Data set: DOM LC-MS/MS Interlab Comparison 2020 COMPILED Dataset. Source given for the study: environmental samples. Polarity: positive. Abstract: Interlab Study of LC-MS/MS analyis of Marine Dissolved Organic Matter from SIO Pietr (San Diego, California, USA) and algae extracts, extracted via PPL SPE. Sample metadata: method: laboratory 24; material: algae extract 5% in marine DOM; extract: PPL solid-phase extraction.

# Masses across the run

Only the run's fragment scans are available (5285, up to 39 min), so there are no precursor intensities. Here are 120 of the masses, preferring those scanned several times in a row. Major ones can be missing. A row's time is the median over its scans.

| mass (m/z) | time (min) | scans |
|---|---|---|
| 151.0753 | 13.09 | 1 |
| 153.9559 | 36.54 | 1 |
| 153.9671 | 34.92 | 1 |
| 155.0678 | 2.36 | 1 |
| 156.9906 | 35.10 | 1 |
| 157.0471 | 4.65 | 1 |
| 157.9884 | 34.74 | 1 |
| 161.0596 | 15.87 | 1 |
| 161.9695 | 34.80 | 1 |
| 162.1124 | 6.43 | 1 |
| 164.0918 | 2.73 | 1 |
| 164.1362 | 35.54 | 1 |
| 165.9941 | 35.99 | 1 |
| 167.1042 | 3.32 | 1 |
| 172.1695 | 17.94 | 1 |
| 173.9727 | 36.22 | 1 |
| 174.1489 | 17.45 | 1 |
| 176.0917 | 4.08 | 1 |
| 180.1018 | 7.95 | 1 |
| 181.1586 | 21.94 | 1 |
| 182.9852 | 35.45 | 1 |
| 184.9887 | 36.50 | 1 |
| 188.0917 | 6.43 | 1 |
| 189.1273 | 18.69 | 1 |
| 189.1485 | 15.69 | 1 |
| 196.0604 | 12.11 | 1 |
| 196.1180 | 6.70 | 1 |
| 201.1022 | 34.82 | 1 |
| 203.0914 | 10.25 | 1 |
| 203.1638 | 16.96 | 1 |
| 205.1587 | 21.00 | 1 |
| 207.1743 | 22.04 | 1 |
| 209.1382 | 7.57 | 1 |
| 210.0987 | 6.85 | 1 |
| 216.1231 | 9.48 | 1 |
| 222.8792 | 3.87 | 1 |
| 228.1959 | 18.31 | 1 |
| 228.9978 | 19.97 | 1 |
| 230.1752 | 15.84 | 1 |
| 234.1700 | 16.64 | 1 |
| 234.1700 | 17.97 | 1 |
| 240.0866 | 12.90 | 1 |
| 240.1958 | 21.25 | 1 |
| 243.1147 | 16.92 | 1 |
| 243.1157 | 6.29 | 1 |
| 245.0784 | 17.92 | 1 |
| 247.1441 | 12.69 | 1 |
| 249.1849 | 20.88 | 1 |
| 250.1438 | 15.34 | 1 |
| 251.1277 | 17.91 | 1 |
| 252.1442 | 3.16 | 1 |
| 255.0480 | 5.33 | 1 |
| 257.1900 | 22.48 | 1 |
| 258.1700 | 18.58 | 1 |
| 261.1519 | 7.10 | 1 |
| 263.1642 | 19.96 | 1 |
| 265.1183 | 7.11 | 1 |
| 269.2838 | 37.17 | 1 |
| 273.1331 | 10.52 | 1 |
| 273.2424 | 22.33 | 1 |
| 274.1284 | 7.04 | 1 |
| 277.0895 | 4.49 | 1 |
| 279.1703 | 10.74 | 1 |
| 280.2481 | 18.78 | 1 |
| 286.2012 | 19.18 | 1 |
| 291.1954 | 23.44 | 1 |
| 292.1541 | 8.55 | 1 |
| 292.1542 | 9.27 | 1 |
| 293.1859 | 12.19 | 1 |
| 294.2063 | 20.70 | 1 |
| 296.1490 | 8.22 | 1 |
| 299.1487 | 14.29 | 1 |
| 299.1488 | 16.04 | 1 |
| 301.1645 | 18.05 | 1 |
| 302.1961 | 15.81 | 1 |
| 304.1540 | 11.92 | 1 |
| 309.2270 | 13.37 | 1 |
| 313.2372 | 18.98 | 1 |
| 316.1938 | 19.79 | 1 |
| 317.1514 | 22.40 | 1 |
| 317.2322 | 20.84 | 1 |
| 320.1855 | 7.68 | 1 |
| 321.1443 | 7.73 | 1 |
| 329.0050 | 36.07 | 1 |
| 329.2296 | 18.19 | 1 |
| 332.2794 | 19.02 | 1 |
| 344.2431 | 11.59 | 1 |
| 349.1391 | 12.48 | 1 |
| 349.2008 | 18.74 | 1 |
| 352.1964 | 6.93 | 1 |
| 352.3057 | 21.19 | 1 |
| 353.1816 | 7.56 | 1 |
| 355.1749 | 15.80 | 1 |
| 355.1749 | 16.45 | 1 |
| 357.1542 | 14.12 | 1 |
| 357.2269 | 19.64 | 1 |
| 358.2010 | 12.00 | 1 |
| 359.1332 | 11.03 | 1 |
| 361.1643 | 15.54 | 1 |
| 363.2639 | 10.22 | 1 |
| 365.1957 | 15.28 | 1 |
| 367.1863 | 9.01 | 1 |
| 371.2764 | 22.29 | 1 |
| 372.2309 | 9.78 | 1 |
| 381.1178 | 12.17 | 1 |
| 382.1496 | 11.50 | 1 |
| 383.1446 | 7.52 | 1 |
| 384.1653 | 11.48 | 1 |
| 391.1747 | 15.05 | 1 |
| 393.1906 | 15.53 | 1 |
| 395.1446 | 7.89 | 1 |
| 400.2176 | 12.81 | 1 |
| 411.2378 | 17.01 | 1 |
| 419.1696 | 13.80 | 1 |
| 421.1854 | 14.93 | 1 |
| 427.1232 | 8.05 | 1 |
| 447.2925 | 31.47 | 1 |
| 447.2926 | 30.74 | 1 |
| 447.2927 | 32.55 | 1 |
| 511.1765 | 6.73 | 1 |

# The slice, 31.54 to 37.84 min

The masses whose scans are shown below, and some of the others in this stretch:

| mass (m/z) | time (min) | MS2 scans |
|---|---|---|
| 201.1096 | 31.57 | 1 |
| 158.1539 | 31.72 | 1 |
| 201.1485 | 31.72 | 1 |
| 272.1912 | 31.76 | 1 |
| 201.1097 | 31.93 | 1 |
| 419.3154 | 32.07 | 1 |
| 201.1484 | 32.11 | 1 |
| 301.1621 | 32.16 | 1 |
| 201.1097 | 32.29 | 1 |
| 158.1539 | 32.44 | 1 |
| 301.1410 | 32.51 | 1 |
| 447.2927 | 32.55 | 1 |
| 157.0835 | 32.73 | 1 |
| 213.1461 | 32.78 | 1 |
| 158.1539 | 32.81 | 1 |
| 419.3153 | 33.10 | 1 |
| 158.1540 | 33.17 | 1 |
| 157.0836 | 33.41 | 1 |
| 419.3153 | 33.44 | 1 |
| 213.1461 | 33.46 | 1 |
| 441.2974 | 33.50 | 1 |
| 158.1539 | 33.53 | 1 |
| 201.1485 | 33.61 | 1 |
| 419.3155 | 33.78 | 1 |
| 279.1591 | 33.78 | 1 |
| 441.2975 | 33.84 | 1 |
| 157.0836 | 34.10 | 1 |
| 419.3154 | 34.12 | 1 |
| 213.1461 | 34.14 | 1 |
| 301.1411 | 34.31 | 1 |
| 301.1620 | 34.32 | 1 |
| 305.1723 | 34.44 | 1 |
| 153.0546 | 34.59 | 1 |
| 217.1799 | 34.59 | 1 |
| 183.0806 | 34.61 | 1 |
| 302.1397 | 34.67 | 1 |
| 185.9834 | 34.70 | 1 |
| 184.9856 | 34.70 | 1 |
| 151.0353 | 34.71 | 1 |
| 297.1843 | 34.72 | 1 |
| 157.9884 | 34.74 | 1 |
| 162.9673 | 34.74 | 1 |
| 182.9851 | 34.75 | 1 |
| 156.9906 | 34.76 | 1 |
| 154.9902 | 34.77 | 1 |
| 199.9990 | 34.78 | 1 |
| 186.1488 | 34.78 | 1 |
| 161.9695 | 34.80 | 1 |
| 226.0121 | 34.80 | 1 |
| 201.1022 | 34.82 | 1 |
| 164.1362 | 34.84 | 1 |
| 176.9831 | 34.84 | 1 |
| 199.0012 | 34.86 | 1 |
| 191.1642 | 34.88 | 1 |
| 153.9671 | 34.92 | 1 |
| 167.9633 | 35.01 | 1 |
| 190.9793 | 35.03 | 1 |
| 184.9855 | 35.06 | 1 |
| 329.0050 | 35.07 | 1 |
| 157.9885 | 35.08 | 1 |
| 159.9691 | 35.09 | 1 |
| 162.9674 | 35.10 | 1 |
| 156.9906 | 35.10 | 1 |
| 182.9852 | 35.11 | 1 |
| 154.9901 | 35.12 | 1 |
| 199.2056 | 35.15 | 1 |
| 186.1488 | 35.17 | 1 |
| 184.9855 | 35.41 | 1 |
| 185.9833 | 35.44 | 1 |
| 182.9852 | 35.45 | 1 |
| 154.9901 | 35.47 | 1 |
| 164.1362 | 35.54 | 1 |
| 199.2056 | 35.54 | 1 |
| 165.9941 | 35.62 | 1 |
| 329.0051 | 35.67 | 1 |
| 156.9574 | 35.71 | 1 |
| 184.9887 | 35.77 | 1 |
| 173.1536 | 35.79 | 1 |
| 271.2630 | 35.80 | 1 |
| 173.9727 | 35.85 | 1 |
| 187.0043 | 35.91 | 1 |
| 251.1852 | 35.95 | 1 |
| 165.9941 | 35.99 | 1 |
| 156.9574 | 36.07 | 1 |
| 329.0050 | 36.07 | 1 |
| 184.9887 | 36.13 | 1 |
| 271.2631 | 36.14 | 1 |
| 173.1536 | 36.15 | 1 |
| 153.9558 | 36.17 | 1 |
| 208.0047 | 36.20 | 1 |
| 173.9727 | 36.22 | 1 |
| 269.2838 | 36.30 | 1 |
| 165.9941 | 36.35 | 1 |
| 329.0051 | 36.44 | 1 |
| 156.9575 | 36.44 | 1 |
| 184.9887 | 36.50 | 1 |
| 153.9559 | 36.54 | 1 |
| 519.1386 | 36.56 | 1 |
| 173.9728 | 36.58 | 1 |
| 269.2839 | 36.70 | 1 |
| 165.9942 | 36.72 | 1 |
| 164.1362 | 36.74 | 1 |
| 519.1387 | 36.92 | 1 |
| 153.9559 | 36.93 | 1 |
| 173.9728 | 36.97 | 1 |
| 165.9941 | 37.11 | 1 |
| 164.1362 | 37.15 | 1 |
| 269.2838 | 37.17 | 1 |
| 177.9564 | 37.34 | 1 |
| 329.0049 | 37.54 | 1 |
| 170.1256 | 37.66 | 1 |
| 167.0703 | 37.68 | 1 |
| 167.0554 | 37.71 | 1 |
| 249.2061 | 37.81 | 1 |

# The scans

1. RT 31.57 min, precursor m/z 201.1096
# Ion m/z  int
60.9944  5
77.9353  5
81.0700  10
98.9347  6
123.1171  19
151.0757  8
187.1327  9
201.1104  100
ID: Tentative composition C8H18NaO4+. This spectrum alone may not be enough to confirm it.

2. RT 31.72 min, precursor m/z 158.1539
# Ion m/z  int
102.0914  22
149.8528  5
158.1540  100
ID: Ion C9H20NO+, likely [M+H]+ of C9H19NO; structure open. This scan alone may not settle the call. (p = 0.85).
Assigned peaks:
158.1540 = C9H20NO+ (precursor)
102.0914 = C5H12NO+

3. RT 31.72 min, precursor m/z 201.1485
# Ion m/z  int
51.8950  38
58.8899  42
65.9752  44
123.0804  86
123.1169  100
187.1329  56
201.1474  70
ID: The ion is C11H21O3+. (p = 0.96).
Assigned peaks:
201.1474 = C11H21O3+ (precursor)
187.1329 = C10H19O3+
123.1169 = C9H15+
123.0804 = C8H11O+

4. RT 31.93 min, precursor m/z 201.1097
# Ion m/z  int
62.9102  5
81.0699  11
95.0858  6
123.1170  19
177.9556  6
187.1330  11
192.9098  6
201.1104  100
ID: Tentative composition C8H18NaO4+. This spectrum alone may not be enough to confirm it.

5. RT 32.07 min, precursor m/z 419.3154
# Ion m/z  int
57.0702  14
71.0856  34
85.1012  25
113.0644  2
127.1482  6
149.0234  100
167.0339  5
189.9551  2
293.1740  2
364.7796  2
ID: Ranked ion formulas (unconfirmed): C26H43O4+, score 0.87. The first would be C26H42O4 as [M+H]+. Under C26H43O4+: peaks explained: 167.0339 C8H7O4+, 149.0234 C8H5O3+, 127.1482 C9H19+, 85.1012 C6H13+, 71.0856 C5H11+, 57.0702 C4H9+. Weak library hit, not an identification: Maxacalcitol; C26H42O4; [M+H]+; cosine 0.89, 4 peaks. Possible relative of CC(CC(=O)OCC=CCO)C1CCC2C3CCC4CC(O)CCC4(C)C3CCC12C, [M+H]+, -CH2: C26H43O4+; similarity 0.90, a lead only.

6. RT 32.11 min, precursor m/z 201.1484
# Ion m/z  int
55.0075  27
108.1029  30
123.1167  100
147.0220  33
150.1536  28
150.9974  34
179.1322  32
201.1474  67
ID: The ion is C11H21O3+. This scan alone may not settle the call.

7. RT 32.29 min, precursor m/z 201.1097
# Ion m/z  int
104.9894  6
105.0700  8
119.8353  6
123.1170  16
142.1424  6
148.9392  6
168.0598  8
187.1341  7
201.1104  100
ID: Tentative composition C8H18NaO4+. This scan alone may not settle the call.

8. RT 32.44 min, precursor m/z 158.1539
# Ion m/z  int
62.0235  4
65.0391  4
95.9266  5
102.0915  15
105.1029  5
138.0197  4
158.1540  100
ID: Ion C9H20NO+, likely [M+H]+ of C9H19NO; structure open.

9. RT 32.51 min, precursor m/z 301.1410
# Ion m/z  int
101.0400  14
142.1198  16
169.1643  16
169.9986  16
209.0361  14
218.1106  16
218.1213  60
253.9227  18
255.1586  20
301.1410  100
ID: The ion is C16H22NaO4+. Another ion of the same compound would help confirm this.

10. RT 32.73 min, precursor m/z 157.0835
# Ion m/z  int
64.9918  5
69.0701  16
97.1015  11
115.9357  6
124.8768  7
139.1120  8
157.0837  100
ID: Tentative composition C6H14NaO3+. This spectrum alone may not be enough to confirm it.

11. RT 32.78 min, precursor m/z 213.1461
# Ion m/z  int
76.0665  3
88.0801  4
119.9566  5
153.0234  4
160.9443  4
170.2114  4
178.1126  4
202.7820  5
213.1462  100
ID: The ion is C10H22NaO3+. Another ion of the same compound would help confirm this.

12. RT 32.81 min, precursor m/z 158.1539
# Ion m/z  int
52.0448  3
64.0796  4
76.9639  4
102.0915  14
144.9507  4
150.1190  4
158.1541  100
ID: Ion C9H20NO+, likely [M+H]+ of C9H19NO; structure open.

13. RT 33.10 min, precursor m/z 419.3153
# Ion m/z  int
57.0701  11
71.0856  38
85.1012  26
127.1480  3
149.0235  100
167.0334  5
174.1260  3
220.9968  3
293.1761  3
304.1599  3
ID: Ranked ion formulas (unconfirmed): C26H43O4+, score 0.83. The first would be C26H42O4 as [M+H]+. Under C26H43O4+: peaks explained: 167.0334 C8H7O4+, 149.0235 C8H5O3+, 85.1012 C6H13+, 71.0856 C5H11+, 57.0701 C4H9+. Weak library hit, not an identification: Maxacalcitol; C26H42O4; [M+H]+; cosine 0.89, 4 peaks. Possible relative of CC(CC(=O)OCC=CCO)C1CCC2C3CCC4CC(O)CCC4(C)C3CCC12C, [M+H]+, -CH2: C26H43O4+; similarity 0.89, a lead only.

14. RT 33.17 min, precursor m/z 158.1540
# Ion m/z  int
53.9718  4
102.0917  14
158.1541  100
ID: Ion C9H20NO+, likely [M+H]+ of C9H19NO; structure open. This scan alone may not settle the call. (p = 0.86).
Assigned peaks:
158.1541 = C9H20NO+ (precursor)
102.0917 = C5H12NO+

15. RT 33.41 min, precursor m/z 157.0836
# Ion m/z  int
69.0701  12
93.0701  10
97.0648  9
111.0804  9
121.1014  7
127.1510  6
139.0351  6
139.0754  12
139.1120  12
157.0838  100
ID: Tentative composition C6H14NaO3+. This spectrum alone may not be enough to confirm it.

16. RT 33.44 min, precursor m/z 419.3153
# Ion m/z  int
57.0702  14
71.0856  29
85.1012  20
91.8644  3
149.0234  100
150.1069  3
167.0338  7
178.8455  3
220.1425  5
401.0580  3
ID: Ranked ion formulas (unconfirmed): C26H43O4+, score 0.89. The first would be C26H42O4 as [M+H]+. Under C26H43O4+: peaks explained: 167.0338 C8H7O4+, 149.0234 C8H5O3+, 85.1012 C6H13+, 71.0856 C5H11+, 57.0702 C4H9+.

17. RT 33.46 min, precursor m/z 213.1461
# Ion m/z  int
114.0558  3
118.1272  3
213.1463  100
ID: The ion is C10H22NaO3+. Another ion of the same compound would help confirm this.

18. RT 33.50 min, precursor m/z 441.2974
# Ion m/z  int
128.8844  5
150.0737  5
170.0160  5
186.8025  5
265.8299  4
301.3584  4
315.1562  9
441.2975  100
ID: The ion is C26H42NaO4+. Another ion of the same compound would help confirm this.

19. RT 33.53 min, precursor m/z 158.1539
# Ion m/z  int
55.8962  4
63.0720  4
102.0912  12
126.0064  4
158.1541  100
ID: Ion C9H20NO+, likely [M+H]+ of C9H19NO; structure open.

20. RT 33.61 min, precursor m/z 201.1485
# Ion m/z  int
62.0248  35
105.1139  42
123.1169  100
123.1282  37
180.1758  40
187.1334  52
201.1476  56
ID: Tentative composition C11H21O3+.

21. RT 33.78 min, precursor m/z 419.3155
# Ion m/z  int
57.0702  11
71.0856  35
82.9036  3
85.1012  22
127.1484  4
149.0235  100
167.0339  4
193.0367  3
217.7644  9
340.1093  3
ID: Ranked ion formulas (unconfirmed): C26H43O4+, score 0.90. Under C26H43O4+: peaks explained: 149.0235 C8H5O3+, 85.1012 C6H13+, 71.0856 C5H11+, 57.0702 C4H9+. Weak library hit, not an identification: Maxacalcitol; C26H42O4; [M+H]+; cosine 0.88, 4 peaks. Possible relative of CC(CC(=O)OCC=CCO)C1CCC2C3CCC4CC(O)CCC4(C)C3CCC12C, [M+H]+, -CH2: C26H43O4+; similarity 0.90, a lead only.

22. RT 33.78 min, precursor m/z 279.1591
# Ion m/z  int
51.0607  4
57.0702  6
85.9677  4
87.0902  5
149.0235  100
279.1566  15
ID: Ion C16H23O4+, likely [M+H]+ of C16H22O4; structure open. (p = 0.82). Likely class: Benzene and substituted derivatives.
Assigned peaks:
279.1566 = C16H23O4+ (precursor)
149.0235 = C8H5O3+
57.0702 = C4H9+
Structure candidates for C16H22O4 [M+H]+, most likely first:
0.26 Dibutyl phthalate, CCCCOC(=O)c1ccccc1C(=O)OCCCC
0.18 Diisobutyl phthalate, CC(C)COC(=O)c1ccccc1C(=O)OCC(C)C
0.05 MEHP, CCCCC(CC)COC(=O)c1ccccc1C(=O)O
0.04 Octyl hydrogen phthalate, CCCCCCCCOC(=O)c1ccccc1C(=O)O
0.47 something else

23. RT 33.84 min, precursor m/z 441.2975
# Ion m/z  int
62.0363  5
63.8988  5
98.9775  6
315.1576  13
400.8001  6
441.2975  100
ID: Tentatively Diisononyl phthalate, CC(C)CCCCCCOC(=O)c1ccccc1C(=O)OCCCCCCC(C)C or a related isomer (C26H42O4, [M+Na]+). (p = 0.54). Likely class: Benzene and substituted derivatives. Another ion of the same compound would help confirm this.
Assigned peaks:
441.2975 = C26H42NaO4+ (precursor)
315.1576 = C17H24NaO4+

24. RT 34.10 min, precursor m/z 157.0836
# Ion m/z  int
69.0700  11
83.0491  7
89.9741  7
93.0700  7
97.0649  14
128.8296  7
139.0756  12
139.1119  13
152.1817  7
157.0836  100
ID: Tentative composition C6H14NaO3+. This spectrum alone may not be enough to confirm it.

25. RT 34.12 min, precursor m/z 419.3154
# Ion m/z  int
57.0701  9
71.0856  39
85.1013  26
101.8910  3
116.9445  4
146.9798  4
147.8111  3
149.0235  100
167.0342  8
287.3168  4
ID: Ranked ion formulas (unconfirmed): C26H43O4+, score 0.88. Under C26H43O4+: assigned ions: 167.0342 C8H7O4+, 149.0235 C8H5O3+, 85.1013 C6H13+, 71.0856 C5H11+, 57.0701 C4H9+. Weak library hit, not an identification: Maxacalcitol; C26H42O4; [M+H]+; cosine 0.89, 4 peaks.

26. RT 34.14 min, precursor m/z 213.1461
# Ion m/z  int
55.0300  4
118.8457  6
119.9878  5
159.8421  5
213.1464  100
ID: The ion is C10H22NaO3+. Another ion of the same compound would help confirm this.

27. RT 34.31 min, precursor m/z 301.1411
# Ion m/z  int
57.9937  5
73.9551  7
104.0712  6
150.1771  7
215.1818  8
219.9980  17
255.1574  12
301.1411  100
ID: The ion is C16H22NaO4+. Another ion of the same compound would help confirm this.

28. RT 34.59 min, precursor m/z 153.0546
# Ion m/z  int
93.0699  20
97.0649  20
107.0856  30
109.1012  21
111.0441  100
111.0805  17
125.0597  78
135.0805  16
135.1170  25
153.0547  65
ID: Ion C8H9O3+, likely [M+H]+ of C8H8O3; structure open. (p = 0.73).
Assigned peaks:
153.0547 = C8H9O3+ (precursor)
125.0597 = C7H9O2+
111.0441 = C6H7O2+
97.0649 = C6H9O+

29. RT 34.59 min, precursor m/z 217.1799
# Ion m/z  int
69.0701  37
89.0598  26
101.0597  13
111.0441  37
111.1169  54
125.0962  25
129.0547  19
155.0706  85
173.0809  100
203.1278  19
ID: Ion C12H25O3+, likely [M+H]+ of C12H24O3; structure open.

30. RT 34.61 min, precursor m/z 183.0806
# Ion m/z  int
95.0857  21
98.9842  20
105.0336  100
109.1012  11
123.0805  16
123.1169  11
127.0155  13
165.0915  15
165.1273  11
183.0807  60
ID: Ion C13H11O+, likely [M+H]+ of C13H10O; structure open.

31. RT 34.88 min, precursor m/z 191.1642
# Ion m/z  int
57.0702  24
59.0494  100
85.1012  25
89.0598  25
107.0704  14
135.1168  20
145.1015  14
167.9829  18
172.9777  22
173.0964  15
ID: Ion C10H23O3+, likely [M+H]+ of C10H22O3; structure open. (p = 0.93).
Assigned peaks:
107.0704 = C4H11O3+
89.0598 = C4H9O2+
85.1012 = C6H13+
59.0494 = C3H7O+
57.0702 = C4H9+

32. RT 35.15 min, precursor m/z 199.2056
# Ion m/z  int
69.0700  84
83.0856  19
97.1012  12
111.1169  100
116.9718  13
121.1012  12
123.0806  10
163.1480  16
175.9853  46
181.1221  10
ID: Ion C13H27O+, likely [M+H]+ of C13H26O; structure open. (p = 0.95).
Assigned peaks:
111.1169 = C8H15+
97.1012 = C7H13+
83.0856 = C6H11+
69.0700 = C5H9+

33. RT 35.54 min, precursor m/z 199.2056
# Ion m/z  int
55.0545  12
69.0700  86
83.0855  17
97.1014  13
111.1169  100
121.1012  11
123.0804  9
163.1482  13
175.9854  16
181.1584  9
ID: Ion C13H27O+, likely [M+H]+ of C13H26O; structure open. (p = 0.96).
Assigned peaks:
111.1169 = C8H15+
97.1014 = C7H13+
83.0855 = C6H11+
69.0700 = C5H9+
55.0545 = C4H7+

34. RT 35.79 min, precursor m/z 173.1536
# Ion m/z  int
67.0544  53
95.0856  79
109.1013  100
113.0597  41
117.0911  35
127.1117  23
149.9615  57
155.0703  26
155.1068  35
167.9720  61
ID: Ion C10H21O2+, likely [M+H]+ of C10H20O2; structure open. (p = 0.95).
Assigned peaks:
127.1117 = C8H15O+
117.0911 = C6H13O2+
109.1013 = C8H13+
95.0856 = C7H11+
67.0544 = C5H7+

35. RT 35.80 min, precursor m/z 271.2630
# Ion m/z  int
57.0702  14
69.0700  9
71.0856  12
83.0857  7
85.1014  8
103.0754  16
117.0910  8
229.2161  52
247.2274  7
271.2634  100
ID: Ion C17H35O2+, likely [M+H]+ of C17H34O2; structure open. (p = 0.96). Likely class: Fatty Acyls.
Assigned peaks:
271.2634 = C17H35O2+ (precursor)
229.2161 = C14H29O2+
117.0910 = C6H13O2+
103.0754 = C5H11O2+
85.1014 = C6H13+
83.0857 = C6H11+
71.0856 = C5H11+
69.0700 = C5H9+
57.0702 = C4H9+
Structure candidates for C17H34O2 [M+H]+, most likely first:
0.26 Isopropyl myristate, CCCCCCCCCCCCCC(=O)OC(C)C
0.06 Propyl tetradecanoate, CCCCCCCCCCCCCC(=O)OCCC
0.68 something else

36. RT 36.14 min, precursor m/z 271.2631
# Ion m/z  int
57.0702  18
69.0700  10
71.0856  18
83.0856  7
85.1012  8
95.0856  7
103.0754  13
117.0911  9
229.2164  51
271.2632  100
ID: Ion C17H35O2+, likely [M+H]+ of C17H34O2; structure open. (p = 0.94). Likely class: Fatty Acyls.
Assigned peaks:
271.2632 = C17H35O2+ (precursor)
229.2164 = C14H29O2+
117.0911 = C6H13O2+
103.0754 = C5H11O2+
95.0856 = C7H11+
85.1012 = C6H13+
83.0856 = C6H11+
71.0856 = C5H11+
69.0700 = C5H9+
57.0702 = C4H9+
Structure candidates for C17H34O2 [M+H]+, most likely first:
0.25 Isopropyl myristate, CCCCCCCCCCCCCC(=O)OC(C)C
0.06 Propyl tetradecanoate, CCCCCCCCCCCCCC(=O)OCCC
0.69 something else

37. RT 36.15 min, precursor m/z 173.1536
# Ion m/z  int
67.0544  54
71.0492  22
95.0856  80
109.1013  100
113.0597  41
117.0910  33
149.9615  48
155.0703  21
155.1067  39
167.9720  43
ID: Ion C10H21O2+, likely [M+H]+ of C10H20O2; structure open. (p = 0.95).
Assigned peaks:
117.0910 = C6H13O2+
109.1013 = C8H13+
95.0856 = C7H11+
71.0492 = C4H7O+
67.0544 = C5H7+

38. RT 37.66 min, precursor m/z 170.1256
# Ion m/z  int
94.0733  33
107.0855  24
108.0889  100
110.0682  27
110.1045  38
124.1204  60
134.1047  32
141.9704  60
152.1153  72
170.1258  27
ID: The ion is C10H17O2+. What was isolated is the M+1 isotope of that ion.

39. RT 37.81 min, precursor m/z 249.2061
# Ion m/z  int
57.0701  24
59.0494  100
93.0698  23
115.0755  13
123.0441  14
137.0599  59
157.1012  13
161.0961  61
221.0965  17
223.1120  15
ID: Ion C13H29O4+, likely [M+H]+ of C13H28O4; structure open.

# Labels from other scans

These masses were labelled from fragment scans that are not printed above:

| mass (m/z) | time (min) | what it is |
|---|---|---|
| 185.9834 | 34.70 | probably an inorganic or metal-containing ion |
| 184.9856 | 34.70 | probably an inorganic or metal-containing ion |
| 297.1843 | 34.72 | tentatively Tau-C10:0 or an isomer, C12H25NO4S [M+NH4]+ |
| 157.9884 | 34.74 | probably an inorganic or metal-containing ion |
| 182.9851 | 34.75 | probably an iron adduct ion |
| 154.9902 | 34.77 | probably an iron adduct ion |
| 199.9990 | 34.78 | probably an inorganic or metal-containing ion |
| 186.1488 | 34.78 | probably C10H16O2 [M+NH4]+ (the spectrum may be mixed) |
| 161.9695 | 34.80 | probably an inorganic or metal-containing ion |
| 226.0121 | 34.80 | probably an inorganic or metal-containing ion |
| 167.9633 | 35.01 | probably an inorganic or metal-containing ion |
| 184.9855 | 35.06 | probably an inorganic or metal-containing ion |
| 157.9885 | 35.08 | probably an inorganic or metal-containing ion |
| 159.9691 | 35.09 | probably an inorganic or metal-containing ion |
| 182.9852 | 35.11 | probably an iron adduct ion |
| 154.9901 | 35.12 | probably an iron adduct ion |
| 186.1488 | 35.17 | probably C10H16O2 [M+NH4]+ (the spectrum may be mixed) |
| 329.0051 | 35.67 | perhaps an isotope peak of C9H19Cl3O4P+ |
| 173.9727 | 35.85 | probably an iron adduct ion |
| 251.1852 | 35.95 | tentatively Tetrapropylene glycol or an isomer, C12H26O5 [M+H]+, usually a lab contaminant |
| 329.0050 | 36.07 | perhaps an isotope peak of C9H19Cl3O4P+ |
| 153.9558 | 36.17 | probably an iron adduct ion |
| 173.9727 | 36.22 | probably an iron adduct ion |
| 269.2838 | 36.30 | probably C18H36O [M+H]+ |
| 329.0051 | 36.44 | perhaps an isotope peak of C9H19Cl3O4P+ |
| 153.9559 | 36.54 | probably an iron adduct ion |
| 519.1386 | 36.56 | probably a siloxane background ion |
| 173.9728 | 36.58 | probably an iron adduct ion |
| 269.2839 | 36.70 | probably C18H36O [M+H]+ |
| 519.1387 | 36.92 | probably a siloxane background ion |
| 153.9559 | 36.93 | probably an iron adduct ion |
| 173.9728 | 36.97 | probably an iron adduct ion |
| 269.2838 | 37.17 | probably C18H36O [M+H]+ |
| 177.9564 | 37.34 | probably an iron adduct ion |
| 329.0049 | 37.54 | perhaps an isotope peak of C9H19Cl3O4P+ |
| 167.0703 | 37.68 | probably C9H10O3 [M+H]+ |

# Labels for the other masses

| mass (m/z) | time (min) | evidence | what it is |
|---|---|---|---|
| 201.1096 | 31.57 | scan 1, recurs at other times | tentatively C8H18NaO4+ (perhaps background, or a peak's tail) |
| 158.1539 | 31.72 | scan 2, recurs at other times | probably C9H19NO [M+H]+ (perhaps background, or a peak's tail) |
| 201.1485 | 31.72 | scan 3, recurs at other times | C11H21O3+ (perhaps background, or a peak's tail) |
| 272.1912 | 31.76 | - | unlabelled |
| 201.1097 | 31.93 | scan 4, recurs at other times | tentatively C8H18NaO4+ (perhaps background, or a peak's tail) |
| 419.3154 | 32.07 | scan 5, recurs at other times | unlabelled (perhaps background, or a peak's tail) |
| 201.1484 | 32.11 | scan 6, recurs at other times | probably C11H21O3+ (perhaps background, or a peak's tail) |
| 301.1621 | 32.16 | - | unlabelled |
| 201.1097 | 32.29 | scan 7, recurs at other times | tentatively C8H18NaO4+ (perhaps background, or a peak's tail) |
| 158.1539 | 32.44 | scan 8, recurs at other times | probably C9H19NO [M+H]+ (perhaps background, or a peak's tail) |
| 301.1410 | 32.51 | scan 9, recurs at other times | probably C16H22NaO4+ (perhaps background, or a peak's tail) |
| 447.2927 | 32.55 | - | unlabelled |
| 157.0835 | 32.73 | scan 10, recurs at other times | tentatively C6H14NaO3+ (perhaps background, or a peak's tail) |
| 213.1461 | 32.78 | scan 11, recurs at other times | probably C10H22NaO3+ (perhaps background, or a peak's tail) |
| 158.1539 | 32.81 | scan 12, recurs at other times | probably C9H19NO [M+H]+ (perhaps background, or a peak's tail) |
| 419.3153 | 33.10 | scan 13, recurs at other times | unlabelled (perhaps background, or a peak's tail) |
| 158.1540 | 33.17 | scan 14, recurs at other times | probably C9H19NO [M+H]+ (perhaps background, or a peak's tail) |
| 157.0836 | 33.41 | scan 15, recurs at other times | tentatively C6H14NaO3+ (perhaps background, or a peak's tail) |
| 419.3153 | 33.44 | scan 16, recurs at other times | unlabelled (perhaps background, or a peak's tail) |
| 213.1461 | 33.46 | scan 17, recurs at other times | probably C10H22NaO3+ (perhaps background, or a peak's tail) |
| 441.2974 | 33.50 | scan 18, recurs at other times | probably C26H42NaO4+ (perhaps background, or a peak's tail) |
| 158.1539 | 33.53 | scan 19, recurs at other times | probably C9H19NO [M+H]+ (perhaps background, or a peak's tail) |
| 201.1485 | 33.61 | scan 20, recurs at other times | tentatively C11H21O3+ (perhaps background, or a peak's tail) |
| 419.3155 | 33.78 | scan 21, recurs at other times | unlabelled (perhaps background, or a peak's tail) |
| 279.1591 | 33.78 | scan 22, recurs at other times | probably C16H22O4 [M+H]+ (perhaps background, or a peak's tail) |
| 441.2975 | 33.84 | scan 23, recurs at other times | tentatively Diisononyl phthalate or an isomer, C26H42O4 [M+Na]+, usually a lab contaminant (perhaps background, or a peak's tail) |
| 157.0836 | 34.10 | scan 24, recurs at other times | tentatively C6H14NaO3+ (perhaps background, or a peak's tail) |
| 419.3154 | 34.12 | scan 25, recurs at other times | unlabelled (perhaps background, or a peak's tail) |
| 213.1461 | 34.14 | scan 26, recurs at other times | probably C10H22NaO3+ (perhaps background, or a peak's tail) |
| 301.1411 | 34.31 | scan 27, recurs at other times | probably C16H22NaO4+ (perhaps background, or a peak's tail) |
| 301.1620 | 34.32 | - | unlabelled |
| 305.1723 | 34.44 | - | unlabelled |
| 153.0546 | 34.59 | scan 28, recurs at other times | probably C8H8O3 [M+H]+ (perhaps background, or a peak's tail) |
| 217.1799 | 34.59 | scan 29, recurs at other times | probably C12H24O3 [M+H]+ (perhaps background, or a peak's tail) |
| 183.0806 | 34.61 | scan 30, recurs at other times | probably C13H10O [M+H]+ (perhaps background, or a peak's tail) |
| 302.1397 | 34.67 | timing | probably [M+Na]+ of the molecule that gives 297.1843 (tentatively Tau-C10:0 or an isomer) |
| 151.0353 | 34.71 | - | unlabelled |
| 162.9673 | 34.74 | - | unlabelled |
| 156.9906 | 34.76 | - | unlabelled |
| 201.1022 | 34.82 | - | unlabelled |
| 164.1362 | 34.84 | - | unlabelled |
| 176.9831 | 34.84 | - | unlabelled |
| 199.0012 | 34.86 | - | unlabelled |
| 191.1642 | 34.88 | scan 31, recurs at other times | probably C10H22O3 [M+H]+ (perhaps background, or a peak's tail) |
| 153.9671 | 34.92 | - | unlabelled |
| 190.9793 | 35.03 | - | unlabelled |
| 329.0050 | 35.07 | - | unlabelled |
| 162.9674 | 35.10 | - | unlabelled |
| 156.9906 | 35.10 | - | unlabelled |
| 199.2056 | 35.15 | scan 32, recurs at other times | probably C13H26O [M+H]+ (perhaps background, or a peak's tail) |
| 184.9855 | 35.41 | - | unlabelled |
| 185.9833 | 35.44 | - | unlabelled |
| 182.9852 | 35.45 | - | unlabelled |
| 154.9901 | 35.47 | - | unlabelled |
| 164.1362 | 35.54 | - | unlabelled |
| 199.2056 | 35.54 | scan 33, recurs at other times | probably C13H26O [M+H]+ (perhaps background, or a peak's tail) |
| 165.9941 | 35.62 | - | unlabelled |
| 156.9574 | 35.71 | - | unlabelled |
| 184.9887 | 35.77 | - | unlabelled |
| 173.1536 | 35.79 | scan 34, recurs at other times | probably C10H20O2 [M+H]+ (perhaps background, or a peak's tail) |
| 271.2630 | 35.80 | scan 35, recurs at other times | probably C17H34O2 [M+H]+ (perhaps background, or a peak's tail) |
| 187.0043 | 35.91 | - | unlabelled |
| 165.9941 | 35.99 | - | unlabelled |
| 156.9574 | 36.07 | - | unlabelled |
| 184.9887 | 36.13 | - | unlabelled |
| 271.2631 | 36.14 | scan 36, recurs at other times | probably C17H34O2 [M+H]+ (perhaps background, or a peak's tail) |
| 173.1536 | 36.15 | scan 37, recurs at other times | probably C10H20O2 [M+H]+ (perhaps background, or a peak's tail) |
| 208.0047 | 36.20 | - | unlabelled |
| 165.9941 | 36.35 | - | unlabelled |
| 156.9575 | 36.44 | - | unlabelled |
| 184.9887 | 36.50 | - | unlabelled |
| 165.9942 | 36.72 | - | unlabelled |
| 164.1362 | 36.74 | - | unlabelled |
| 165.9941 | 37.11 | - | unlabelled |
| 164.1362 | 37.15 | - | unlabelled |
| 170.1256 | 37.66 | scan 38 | perhaps an isotope peak of C10H17O2+ |
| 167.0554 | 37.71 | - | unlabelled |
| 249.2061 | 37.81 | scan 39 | probably C13H28O4 [M+H]+ |

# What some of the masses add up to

- At 34.72 min, 2 masses probably come from one molecule, tentatively Tau-C10:0 or an isomer (C12H25NO4S): 297.1843 [M+NH4]+ and 302.1397 [M+Na]+.